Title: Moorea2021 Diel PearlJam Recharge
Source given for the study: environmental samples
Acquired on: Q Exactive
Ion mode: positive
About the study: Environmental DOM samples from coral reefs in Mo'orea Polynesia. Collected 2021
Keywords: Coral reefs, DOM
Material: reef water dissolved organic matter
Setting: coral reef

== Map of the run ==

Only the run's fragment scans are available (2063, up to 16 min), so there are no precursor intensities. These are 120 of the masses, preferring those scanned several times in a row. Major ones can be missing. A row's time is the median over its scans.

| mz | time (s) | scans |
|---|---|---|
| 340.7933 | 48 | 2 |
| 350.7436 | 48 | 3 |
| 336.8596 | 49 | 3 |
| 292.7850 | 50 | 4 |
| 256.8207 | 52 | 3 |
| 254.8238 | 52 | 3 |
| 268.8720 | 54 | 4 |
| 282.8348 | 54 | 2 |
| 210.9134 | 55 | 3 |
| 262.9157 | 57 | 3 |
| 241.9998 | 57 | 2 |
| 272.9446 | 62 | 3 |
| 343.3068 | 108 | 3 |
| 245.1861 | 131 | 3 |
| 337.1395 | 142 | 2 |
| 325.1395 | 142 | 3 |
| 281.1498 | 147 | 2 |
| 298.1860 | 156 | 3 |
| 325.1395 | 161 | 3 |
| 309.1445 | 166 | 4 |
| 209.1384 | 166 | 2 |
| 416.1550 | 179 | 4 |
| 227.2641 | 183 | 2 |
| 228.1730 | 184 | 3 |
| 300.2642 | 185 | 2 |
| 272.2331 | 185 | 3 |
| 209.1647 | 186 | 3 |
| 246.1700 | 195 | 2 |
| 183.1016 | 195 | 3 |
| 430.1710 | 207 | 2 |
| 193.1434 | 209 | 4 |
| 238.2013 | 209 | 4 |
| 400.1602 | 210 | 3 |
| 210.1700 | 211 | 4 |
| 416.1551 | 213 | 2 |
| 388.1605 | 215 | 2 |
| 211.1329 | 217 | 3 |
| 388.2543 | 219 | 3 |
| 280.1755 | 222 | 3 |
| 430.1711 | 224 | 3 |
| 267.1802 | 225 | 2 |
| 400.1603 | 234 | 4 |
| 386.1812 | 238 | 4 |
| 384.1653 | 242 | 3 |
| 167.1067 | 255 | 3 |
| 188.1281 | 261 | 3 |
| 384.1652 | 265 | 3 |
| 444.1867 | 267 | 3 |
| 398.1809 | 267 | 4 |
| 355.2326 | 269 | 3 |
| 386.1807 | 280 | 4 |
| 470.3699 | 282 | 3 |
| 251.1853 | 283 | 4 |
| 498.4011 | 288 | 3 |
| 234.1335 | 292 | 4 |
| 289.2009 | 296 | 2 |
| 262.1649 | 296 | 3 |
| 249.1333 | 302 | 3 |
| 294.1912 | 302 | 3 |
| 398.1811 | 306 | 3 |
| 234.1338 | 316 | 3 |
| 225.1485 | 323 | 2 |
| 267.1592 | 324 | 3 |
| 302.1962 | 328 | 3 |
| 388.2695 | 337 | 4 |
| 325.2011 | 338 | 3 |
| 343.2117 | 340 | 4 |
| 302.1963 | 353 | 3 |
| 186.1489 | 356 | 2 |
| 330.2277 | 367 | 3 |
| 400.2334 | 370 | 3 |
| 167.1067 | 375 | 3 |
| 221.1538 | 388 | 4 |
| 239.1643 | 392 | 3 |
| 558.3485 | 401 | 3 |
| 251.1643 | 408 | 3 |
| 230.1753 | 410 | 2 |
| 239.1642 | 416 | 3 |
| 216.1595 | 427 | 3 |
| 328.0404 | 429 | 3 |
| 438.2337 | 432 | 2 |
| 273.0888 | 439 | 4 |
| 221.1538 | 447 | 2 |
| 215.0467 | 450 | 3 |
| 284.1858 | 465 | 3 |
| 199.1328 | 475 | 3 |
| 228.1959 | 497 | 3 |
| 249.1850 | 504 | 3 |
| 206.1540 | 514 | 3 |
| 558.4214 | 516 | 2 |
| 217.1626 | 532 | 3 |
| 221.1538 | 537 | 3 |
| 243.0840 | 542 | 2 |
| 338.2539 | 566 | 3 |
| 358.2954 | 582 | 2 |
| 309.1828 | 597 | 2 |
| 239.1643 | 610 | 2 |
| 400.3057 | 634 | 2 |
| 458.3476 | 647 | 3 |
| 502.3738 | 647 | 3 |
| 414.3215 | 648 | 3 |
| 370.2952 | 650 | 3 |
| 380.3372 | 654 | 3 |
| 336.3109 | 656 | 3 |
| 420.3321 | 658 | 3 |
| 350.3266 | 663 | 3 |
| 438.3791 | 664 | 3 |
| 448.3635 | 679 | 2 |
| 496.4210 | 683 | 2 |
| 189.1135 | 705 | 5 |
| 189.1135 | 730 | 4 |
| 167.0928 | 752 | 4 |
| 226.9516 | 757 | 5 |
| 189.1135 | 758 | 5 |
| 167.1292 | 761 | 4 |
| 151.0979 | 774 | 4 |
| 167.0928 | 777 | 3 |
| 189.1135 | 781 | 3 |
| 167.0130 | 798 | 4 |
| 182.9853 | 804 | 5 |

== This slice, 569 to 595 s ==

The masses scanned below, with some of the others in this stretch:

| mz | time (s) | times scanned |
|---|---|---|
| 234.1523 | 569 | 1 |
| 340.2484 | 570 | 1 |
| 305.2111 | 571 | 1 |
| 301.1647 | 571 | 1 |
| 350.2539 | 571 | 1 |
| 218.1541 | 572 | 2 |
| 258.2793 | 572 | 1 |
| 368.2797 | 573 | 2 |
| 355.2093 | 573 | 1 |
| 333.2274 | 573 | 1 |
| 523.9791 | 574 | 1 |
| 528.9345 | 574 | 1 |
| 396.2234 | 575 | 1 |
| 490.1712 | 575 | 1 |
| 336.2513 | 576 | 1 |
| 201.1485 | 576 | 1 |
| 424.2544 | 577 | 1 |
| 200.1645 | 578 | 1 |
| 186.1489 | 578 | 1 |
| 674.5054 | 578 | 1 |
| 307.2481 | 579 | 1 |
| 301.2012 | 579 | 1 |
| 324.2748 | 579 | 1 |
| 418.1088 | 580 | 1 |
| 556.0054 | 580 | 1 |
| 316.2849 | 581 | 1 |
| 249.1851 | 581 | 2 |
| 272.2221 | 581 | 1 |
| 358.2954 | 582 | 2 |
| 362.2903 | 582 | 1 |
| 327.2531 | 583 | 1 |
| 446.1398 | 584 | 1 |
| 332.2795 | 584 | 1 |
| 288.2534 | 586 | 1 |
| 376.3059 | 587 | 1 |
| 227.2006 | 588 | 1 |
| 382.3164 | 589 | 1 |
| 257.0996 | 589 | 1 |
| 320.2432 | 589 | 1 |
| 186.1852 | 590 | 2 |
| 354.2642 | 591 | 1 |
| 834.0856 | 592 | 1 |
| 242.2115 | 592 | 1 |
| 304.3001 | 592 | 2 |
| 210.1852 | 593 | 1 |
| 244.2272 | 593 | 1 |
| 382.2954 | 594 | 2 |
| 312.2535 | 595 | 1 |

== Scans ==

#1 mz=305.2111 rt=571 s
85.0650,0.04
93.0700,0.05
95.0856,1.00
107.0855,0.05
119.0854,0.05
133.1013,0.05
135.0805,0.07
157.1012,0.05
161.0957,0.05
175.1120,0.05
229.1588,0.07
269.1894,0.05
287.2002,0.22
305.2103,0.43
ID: Ion formula C19H29O3+; adduct and structure open. Estimated probability 1.00.
Assigned peaks:
  85.0650: C5H9O+
  93.0700: C7H9+
  95.0856: C7H11+
  107.0855: C8H11+
  119.0854: C9H11+
  133.1013: C10H13+
  135.0805: C9H11O+
  157.1012: C12H13+
  161.0957: C11H13O+
  175.1120: C12H15O+
  229.1588: C16H21O+ (C3H8O2 lost)
  269.1894: C19H25O+ (2 H2O lost)
  287.2002: C19H27O2+ (H2O lost)
  305.2103: C19H29O3+ precursor

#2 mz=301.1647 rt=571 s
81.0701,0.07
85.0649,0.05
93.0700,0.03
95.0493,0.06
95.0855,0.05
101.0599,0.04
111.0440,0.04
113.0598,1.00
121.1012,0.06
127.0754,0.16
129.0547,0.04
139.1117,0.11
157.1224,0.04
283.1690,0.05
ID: Best ion formula, uncertain: C15H25O6+. This scan alone may not settle the call. Estimated probability 0.78.
Assigned peaks:
  81.0701: C6H9+
  85.0649: C5H9O+
  95.0493: C6H7O+
  95.0855: C7H11+
  113.0598: C6H9O2+
  121.1012: C9H13+
  127.0754: C7H11O2+
  129.0547: C6H9O3+
  139.1117: C9H15O+
  157.1224: C9H17O2+
Ranked candidates for C15H24O6 [M+H]+:
  CCC(=O)OC1CC2CC(OC(=O)CO)C1(C)OC2(C)C 7%
  CC(=O)COC1CC2CC(OCC(=O)O)C1(C)OC2(C)C 3%
  none of these 90%

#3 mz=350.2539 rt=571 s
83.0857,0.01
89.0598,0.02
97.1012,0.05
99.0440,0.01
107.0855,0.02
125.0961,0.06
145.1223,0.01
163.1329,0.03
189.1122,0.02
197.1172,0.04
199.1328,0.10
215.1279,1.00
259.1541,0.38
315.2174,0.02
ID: Ion formula C17H36NO6+; adduct and structure open. Some main peaks are unassigned, so the spectrum may be mixed.

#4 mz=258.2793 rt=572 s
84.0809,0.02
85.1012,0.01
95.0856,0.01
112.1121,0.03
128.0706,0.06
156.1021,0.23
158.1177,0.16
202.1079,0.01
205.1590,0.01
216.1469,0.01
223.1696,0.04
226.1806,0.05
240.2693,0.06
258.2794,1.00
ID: Best ion formula, uncertain: C16H36NO+. This scan alone may not settle the call.

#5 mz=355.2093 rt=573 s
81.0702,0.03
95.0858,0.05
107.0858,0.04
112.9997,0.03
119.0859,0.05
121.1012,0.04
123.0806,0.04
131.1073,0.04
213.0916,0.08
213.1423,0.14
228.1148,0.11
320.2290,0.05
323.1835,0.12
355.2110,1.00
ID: Likely formula C17H32O6 ([M+Na]+, ion C17H32NaO6+). This ion alone may not settle the call. Estimated probability 0.70.
Assigned peaks:
  81.0702: C6H9+
  95.0858: C7H11+
  107.0858: C8H11+
  119.0859: C9H11+
  121.1012: C9H13+
  123.0806: C8H11O+
  131.1073: C7H15O2+
  323.1835: C16H28NaO5+ (CH4O lost)
  355.2110: C17H32NaO6+ precursor

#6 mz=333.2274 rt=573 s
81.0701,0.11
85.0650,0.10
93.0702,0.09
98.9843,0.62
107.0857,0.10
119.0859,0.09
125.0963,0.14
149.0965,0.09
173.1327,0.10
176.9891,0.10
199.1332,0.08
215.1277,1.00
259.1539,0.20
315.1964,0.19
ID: Appears at about the same time as scan 5, and together they fit one molecule, C17H32O6, as [M+Na]+ there and [M+H]+ here. That would make the ion C17H33O6+.
Assigned peaks:
  81.0701: C6H9+
  85.0650: C5H9O+
  93.0702: C7H9+
  107.0857: C8H11+
  119.0859: C9H11+
  125.0963: C8H13O+
  149.0965: C10H13O+
  173.1327: C13H17+
  199.1332: C11H19O3+
  215.1277: C11H19O4+
  259.1539: C13H23O5+ (C4H10O lost)

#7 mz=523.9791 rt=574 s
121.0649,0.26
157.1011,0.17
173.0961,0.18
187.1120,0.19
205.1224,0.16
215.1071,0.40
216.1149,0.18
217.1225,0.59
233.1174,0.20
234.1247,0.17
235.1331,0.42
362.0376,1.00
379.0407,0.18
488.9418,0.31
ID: Losses from the precursor: H2O + NH3 to 488.9418. Tentative formulas, best first: C16H19BrN3O8S2+, score 0.69. If C16H19BrN3O8S2+: assigned ions: 488.9418 C16H14BrN2O7S2+, 379.0407 C16H15N2O5S2+, 362.0376 C13H16NO7S2+, 235.1331 C14H19O3+, 234.1247 C12H16N3O2+, 233.1174 C14H17O3+, 217.1225 C14H17O2+, 215.1071 C14H15O2+, 205.1224 C13H17O2+, 187.1120 C13H15O+, 173.0961 C12H13O+, 157.1011 C12H13+, 121.0649 C8H9O+.

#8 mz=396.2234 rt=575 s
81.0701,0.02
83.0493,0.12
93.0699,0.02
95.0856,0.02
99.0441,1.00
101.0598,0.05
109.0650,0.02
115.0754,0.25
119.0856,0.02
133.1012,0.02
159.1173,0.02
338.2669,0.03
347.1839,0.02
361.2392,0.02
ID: Likely formula C17H30O9 ([M+NH4]+, ion C17H34NO9+). Estimated probability 0.72.
Assigned peaks:
  83.0493: C5H7O+
  99.0441: C5H7O2+
  101.0598: C5H9O2+
  115.0754: C6H11O2+

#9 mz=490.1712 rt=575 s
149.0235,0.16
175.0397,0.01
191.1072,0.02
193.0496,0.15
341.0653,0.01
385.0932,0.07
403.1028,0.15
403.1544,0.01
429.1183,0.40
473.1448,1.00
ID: Likely formula C24H24O10 ([M+NH4]+, ion C24H28NO10+). Estimated probability 0.97. Class: Carboxylic acids and derivatives.
Assigned peaks:
  149.0235: C8H5O3+
  193.0496: C10H9O4+
  385.0932: C20H17O8+
  403.1028: C20H19O9+ (C4H9NO lost)
  429.1183: C22H21O9+ (C2H7NO lost)
  473.1448: C24H25O10+ (NH3 lost)
Ranked candidates for C24H24O10 [M+NH4]+:
  O=C1OCCOCCOC(=O)c2ccc(cc2)C(=O)OCCOCCOC(=O)c2ccc1cc2 22%
  O=C1OCCOCCOC(=O)c2cccc(c2)C(=O)OCCOCCOC(=O)c2cccc1c2 13%
  O=C1OCCOCCOC(=O)c2ccccc2C(=O)OCCOCCOC(=O)c2ccccc21 5%
  none of these 60%

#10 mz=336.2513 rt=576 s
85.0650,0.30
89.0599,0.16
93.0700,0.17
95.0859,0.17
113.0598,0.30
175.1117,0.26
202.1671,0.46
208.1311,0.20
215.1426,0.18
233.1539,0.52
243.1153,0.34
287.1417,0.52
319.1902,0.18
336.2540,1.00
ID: Small ions: 113.0598 C6H9O2+, 95.0859 C7H11+, 93.0700 C7H9+, 89.0599 C4H9O2+, 85.0650 C5H9O+.

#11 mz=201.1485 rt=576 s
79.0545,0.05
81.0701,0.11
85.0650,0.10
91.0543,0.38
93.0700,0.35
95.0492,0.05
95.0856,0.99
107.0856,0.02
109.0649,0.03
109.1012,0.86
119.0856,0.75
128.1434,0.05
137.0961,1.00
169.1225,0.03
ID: Likely formula C11H20O3 ([M+H]+, ion C11H21O3+). Estimated probability 0.95.
Assigned peaks:
  79.0545: C6H7+
  81.0701: C6H9+
  85.0650: C5H9O+
  91.0543: C7H7+
  93.0700: C7H9+
  95.0492: C6H7O+
  95.0856: C7H11+
  109.1012: C8H13+ (C3H8O3 lost)
  119.0856: C9H11+
  137.0961: C9H13O+

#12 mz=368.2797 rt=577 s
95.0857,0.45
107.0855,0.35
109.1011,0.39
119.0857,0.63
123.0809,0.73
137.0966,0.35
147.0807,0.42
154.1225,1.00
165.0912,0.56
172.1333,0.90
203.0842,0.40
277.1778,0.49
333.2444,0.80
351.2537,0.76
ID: Ion formula C21H38NO4+; adduct and structure open. Estimated probability 1.00.
Assigned peaks:
  95.0857: C7H11+
  107.0855: C8H11+
  109.1011: C8H13+
  119.0857: C9H11+
  123.0809: C8H11O+
  137.0966: C9H13O+
  147.0807: C10H11O+
  154.1225: C9H16NO+
  165.0912: C10H13O2+
  172.1333: C9H18NO2+
  351.2537: C21H35O4+ (NH3 lost)

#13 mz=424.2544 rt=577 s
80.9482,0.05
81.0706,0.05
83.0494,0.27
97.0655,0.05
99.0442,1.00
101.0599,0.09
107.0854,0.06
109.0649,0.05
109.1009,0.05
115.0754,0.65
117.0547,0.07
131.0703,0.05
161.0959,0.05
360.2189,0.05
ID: Likely formula C19H34O9 ([M+NH4]+, ion C19H38NO9+). This scan alone may not settle the call. Estimated probability 0.71.
Assigned peaks:
  81.0706: C6H9+
  83.0494: C5H7O+
  97.0655: C6H9O+
  99.0442: C5H7O2+
  101.0599: C5H9O2+
  107.0854: C8H11+
  109.0649: C7H9O+
  109.1009: C8H13+
  115.0754: C6H11O2+
  117.0547: C5H9O3+
  131.0703: C6H11O3+
  161.0959: C11H13O+

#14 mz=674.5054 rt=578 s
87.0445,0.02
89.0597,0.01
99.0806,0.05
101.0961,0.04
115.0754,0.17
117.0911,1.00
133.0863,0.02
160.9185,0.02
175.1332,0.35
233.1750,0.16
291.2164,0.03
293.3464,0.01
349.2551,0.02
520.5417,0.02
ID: [M+NH4]+ of C33H68O12, probably PPG (11), CC(O)COC(C)COC(C)COC(C)COC(C)COC(C)COC(C)COC(C)COC(C)COC(C)COC(C)CO. Estimated probability 0.71. Class: Organooxygen compounds.
Assigned peaks:
  99.0806: C6H11O+
  115.0754: C6H11O2+
  117.0911: C6H13O2+
  175.1332: C9H19O3+
  233.1750: C12H25O4+
Ranked candidates for C33H68O12 [M+NH4]+:
  PPG (11), CC(O)COC(C)COC(C)COC(C)COC(C)COC(C)COC(C)COC(C)COC(C)COC(C)COC(C)CO 71%
  none of these 29%

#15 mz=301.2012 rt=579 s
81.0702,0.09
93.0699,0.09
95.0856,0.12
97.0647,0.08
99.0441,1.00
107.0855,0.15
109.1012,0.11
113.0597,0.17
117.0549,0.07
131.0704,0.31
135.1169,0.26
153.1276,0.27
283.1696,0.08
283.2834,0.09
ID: Likely formula C16H28O5 ([M+H]+, ion C16H29O5+). Estimated probability 0.72.
Assigned peaks:
  81.0702: C6H9+
  93.0699: C7H9+
  95.0856: C7H11+
  97.0647: C6H9O+
  99.0441: C5H7O2+
  107.0855: C8H11+
  109.1012: C8H13+
  113.0597: C6H9O2+
  117.0549: C5H9O3+
  131.0704: C6H11O3+
  135.1169: C10H15+
  153.1276: C10H17O+

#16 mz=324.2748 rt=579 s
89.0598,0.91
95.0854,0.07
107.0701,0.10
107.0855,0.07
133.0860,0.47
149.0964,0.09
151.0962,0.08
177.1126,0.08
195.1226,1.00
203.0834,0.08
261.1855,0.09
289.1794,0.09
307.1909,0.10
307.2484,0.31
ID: Losses from the precursor: NH3 to 307.2484. Small ions: 107.0855 C8H11+, 107.0701 C4H11O3+, 95.0854 C7H11+, 89.0598 C4H9O2+.

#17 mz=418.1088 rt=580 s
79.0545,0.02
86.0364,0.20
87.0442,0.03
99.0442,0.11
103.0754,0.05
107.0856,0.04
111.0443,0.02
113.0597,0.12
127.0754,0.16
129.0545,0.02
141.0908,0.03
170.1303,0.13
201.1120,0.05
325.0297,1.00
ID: Small ions: 127.0754 C7H11O2+, 113.0597 C6H9O2+, 103.0754 C5H11O2+, 99.0442 C5H7O2+. Tentative formulas, best first: C15H20N3O11+, score 0.29.

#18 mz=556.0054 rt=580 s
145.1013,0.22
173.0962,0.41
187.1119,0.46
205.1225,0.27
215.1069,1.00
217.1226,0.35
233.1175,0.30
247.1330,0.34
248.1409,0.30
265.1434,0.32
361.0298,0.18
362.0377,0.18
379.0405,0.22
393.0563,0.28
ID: Small ions: 145.1013 C11H13+.

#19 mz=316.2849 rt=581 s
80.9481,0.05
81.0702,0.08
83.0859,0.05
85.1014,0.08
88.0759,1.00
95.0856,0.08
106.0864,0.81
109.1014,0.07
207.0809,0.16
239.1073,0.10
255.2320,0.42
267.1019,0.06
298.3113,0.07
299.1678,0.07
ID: Tentatively N,N-bis(2-hydroxyethyl)tetradecanamide, CCCCCCCCCCCCCC(=O)N(CCO)CCO or a related isomer (C18H37NO3, [M+H]+). Estimated probability 0.62. Class: Fatty Acyls.
Assigned peaks:
  81.0702: C6H9+
  83.0859: C6H11+
  85.1014: C6H13+
  88.0759: C4H10NO+
  95.0856: C7H11+
  106.0864: C4H12NO2+
  109.1014: C8H13+
  255.2320: C16H31O2+ (C2H7NO lost)

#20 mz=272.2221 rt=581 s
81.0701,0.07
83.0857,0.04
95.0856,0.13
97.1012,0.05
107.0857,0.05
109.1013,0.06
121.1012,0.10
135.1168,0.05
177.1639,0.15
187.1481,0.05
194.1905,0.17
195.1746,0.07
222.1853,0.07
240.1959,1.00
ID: Ion formula C15H30NO3+; adduct and structure open. Estimated probability 1.00.
Assigned peaks:
  81.0701: C6H9+
  83.0857: C6H11+
  95.0856: C7H11+
  97.1012: C7H13+
  107.0857: C8H11+
  109.1013: C8H13+
  121.1012: C9H13+
  135.1168: C10H15+
  177.1639: C13H21+
  187.1481: C14H19+
  194.1905: C13H24N+ (C2H6O3 lost)
  195.1746: C13H23O+ (C2H7NO2 lost)
  222.1853: C14H24NO+
  240.1959: C14H26NO2+ (CH4O lost)

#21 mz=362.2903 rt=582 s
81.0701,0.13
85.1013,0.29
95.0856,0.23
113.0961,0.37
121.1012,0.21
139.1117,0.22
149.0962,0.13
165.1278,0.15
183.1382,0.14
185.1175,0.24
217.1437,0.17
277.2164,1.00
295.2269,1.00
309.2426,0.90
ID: Tentatively the lipid FA 18:1;O3 methyl ester (C19H36O5, [M+NH4]+). Estimated probability 0.56.
Assigned peaks:
  81.0701: C6H9+
  85.1013: C6H13+
  95.0856: C7H11+
  113.0961: C7H13O+
  121.1012: C9H13+
  139.1117: C9H15O+
  149.0962: C10H13O+
  165.1278: C11H17O+
  183.1382: C11H19O2+
  185.1175: C10H17O3+
  217.1437: C11H21O4+
  277.2164: C18H29O2+
  295.2269: C18H31O3+
  309.2426: C19H33O3+ (2 H2O + NH3 lost)

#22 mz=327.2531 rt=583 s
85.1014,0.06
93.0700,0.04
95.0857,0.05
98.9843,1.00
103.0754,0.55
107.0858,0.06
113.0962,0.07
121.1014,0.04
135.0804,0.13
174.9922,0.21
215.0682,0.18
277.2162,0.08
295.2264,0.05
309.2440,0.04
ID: Likely formula C19H34O4 ([M+H]+, ion C19H35O4+). Some main peaks are unassigned, so the spectrum may be mixed.

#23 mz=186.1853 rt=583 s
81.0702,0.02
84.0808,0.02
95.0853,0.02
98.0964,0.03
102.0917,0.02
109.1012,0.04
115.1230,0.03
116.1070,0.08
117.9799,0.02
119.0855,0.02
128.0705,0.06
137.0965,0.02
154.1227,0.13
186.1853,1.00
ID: Likely formula C11H23NO ([M+H]+, ion C11H24NO+).

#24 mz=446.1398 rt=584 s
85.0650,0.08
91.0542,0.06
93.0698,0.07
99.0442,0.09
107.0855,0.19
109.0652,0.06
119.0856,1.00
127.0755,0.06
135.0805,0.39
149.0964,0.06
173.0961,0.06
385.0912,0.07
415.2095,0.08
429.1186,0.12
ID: Small ions: 149.0964 C10H13O+, 135.0805 C9H11O+, 127.0755 C7H11O2+, 119.0856 C9H11+, 109.0652 C7H9O+, 107.0855 C8H11+, 99.0442 C5H7O2+, 93.0698 C7H9+, 91.0542 C7H7+, 85.0650 C5H9O+. Tentative formulas, best first: C29H20NO4+, score 0.17; C19H29NO7PS+, score 0.10; C26H21FNO5+, score 0.08.

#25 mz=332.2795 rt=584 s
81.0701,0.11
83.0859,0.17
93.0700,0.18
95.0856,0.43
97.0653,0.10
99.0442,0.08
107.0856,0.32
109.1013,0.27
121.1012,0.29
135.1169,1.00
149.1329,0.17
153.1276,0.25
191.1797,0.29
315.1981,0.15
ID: Likely formula C18H34O4 ([M+NH4]+, ion C18H38NO4+). Estimated probability 0.87.
Assigned peaks:
  81.0701: C6H9+
  83.0859: C6H11+
  93.0700: C7H9+
  95.0856: C7H11+
  97.0653: C6H9O+
  99.0442: C5H7O2+
  107.0856: C8H11+
  109.1013: C8H13+
  121.1012: C9H13+
  135.1169: C10H15+
  149.1329: C11H17+
  153.1276: C10H17O+
Ranked candidates for C18H34O4 [M+NH4]+:
  CC(C)CC(C)(C#CC(C)(CC(C)C)OCCO)OCCO 29%
  none of these 71%

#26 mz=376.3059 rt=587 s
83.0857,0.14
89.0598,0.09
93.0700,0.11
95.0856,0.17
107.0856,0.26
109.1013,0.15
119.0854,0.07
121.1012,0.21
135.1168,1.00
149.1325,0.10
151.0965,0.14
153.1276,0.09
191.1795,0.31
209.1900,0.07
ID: Likely formula C20H38O5 ([M+NH4]+, ion C20H42NO5+). Estimated probability 0.89.
Assigned peaks:
  83.0857: C6H11+
  93.0700: C7H9+
  95.0856: C7H11+
  107.0856: C8H11+
  109.1013: C8H13+
  119.0854: C9H11+
  121.1012: C9H13+
  135.1168: C10H15+
  149.1325: C11H17+
  151.0965: C6H15O4+
  153.1276: C10H17O+
  191.1795: C14H23+

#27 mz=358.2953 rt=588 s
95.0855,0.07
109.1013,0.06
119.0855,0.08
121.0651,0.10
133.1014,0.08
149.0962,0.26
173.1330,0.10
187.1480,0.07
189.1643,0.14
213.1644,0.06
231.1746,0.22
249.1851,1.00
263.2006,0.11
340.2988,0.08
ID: Ion formula C20H40NO4+; adduct and structure open. This scan alone may not settle the call. Some main peaks are unassigned, so the spectrum may be mixed.

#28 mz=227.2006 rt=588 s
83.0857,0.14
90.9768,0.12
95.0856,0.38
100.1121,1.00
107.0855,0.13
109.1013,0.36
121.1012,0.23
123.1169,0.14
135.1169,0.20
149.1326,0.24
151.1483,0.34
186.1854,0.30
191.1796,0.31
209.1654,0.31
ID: Likely formula C14H26O2 ([M+H]+, ion C14H27O2+). Estimated probability 0.96.
Assigned peaks:
  83.0857: C6H11+
  95.0856: C7H11+
  107.0855: C8H11+
  109.1013: C8H13+
  121.1012: C9H13+
  123.1169: C9H15+
  149.1326: C11H17+
  151.1483: C11H19+ (C3H8O2 lost)
  191.1796: C14H23+ (2 H2O lost)

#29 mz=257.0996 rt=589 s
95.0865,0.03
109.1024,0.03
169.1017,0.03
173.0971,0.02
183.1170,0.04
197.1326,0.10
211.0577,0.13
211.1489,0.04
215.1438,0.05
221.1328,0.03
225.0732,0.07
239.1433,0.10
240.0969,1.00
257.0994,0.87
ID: Likely formula C16H16OS ([M+H]+, ion C16H17OS+). This scan alone may not settle the call. Estimated probability 0.84.
Assigned peaks:
  197.1326: C15H17+ (COS lost)
  211.0577: C14H11S+ (C2H6O lost)
  225.0732: C15H13S+ (CH4O lost)
  240.0969: C16H16S+•
  257.0994: C16H17OS+ precursor

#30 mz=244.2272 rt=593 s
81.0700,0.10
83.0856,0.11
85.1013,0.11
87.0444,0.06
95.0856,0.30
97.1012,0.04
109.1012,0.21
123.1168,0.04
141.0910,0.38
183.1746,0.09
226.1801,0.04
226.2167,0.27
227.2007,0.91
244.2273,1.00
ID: Tentatively N-lauroylethanolamine, CCCCCCCCCCCC(=O)NCCO or a related isomer (C14H29NO2, [M+H]+). Estimated probability 0.67.
Assigned peaks:
  81.0700: C6H9+
  83.0856: C6H11+
  85.1013: C6H13+
  87.0444: C4H7O2+
  95.0856: C7H11+
  97.1012: C7H13+
  109.1012: C8H13+
  123.1168: C9H15+
  183.1746: C12H23O+ (C2H7NO lost)
  226.2167: C14H28NO+ (H2O lost)
  227.2007: C14H27O2+ (NH3 lost)
  244.2273: C14H30NO2+ precursor

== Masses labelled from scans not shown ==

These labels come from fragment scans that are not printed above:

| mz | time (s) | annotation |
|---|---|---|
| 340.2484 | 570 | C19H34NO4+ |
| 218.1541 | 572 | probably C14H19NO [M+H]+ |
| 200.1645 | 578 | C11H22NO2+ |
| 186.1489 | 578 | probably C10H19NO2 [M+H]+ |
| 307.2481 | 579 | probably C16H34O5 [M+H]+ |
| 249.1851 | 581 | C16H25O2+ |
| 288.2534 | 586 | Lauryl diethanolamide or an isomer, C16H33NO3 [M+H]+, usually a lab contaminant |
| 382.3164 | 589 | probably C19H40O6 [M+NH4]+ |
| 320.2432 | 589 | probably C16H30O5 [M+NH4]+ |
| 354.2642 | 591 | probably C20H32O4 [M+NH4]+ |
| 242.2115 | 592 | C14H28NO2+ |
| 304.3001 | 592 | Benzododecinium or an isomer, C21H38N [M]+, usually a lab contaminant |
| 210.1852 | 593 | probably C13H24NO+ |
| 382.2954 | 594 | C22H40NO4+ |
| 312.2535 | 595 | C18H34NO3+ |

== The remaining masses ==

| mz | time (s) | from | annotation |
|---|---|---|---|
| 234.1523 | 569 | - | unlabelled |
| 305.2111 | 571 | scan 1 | C19H29O3+ |
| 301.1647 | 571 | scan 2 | tentatively C15H25O6+ |
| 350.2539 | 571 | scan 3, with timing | probably [M+NH4]+ of the molecule that gives 333.2274 (C17H32O6) |
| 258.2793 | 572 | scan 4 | tentatively C16H36NO+ |
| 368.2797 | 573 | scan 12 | C21H38NO4+ |
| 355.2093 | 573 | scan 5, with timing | probably [M+Na]+ of the molecule that gives 333.2274 (C17H32O6) |
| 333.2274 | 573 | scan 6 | probably C17H32O6 [M+H]+ |
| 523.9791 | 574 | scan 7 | unlabelled |
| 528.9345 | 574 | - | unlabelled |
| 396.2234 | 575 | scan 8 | probably C17H30O9 [M+NH4]+ |
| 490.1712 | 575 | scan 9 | probably C24H24O10 [M+NH4]+ |
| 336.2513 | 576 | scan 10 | unlabelled |
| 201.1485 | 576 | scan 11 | probably C11H20O3 [M+H]+ |
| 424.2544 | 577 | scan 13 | probably C19H34O9 [M+NH4]+ |
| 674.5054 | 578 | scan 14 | likely PPG (11), C33H68O12 [M+NH4]+, usually a lab contaminant |
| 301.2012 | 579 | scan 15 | probably C16H28O5 [M+H]+ |
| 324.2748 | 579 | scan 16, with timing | probably [M+NH4]+ of the molecule that gives 307.2481 (C16H34O5) |
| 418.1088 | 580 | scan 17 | unlabelled |
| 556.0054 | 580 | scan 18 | unlabelled |
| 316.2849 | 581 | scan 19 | tentatively N,N-bis(2-hydroxyethyl)tetradecanamide or an isomer, C18H37NO3 [M+H]+, usually a lab contaminant |
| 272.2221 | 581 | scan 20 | C15H30NO3+ |
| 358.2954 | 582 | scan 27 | probably C20H40NO4+ (the spectrum may be mixed) |
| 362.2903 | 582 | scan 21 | tentatively FA 18:1;O3 methyl ester, C19H36O5 [M+NH4]+ |
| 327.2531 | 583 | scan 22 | probably C19H34O4 [M+H]+ (the spectrum may be mixed) |
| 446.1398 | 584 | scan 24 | unlabelled |
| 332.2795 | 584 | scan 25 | probably C18H34O4 [M+NH4]+ |
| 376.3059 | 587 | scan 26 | probably C20H38O5 [M+NH4]+ |
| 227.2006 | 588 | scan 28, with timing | probably [M+H-NH3]+ of the molecule that gives 244.2272 (tentatively N-lauroylethanolamine or an isomer) |
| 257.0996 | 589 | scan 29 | probably C16H16OS [M+H]+ |
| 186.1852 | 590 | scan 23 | probably C11H23NO [M+H]+ |
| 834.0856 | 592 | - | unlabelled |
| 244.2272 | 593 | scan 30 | tentatively N-lauroylethanolamine or an isomer, C14H29NO2 [M+H]+ |

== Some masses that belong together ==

- At 573 s, 3 masses probably come from one molecule, C17H32O6: 333.2274 [M+H]+, 355.2093 [M+Na]+ and 350.2539 [M+NH4]+.
- At 579 s, 2 masses probably come from one molecule, C16H34O5: 307.2481 [M+H]+ and 324.2748 [M+NH4]+.
- At 593 s, 2 masses probably come from one molecule, tentatively N-lauroylethanolamine or an isomer (C14H29NO2): 244.2272 [M+H]+ and 227.2006 [M+H-NH3]+.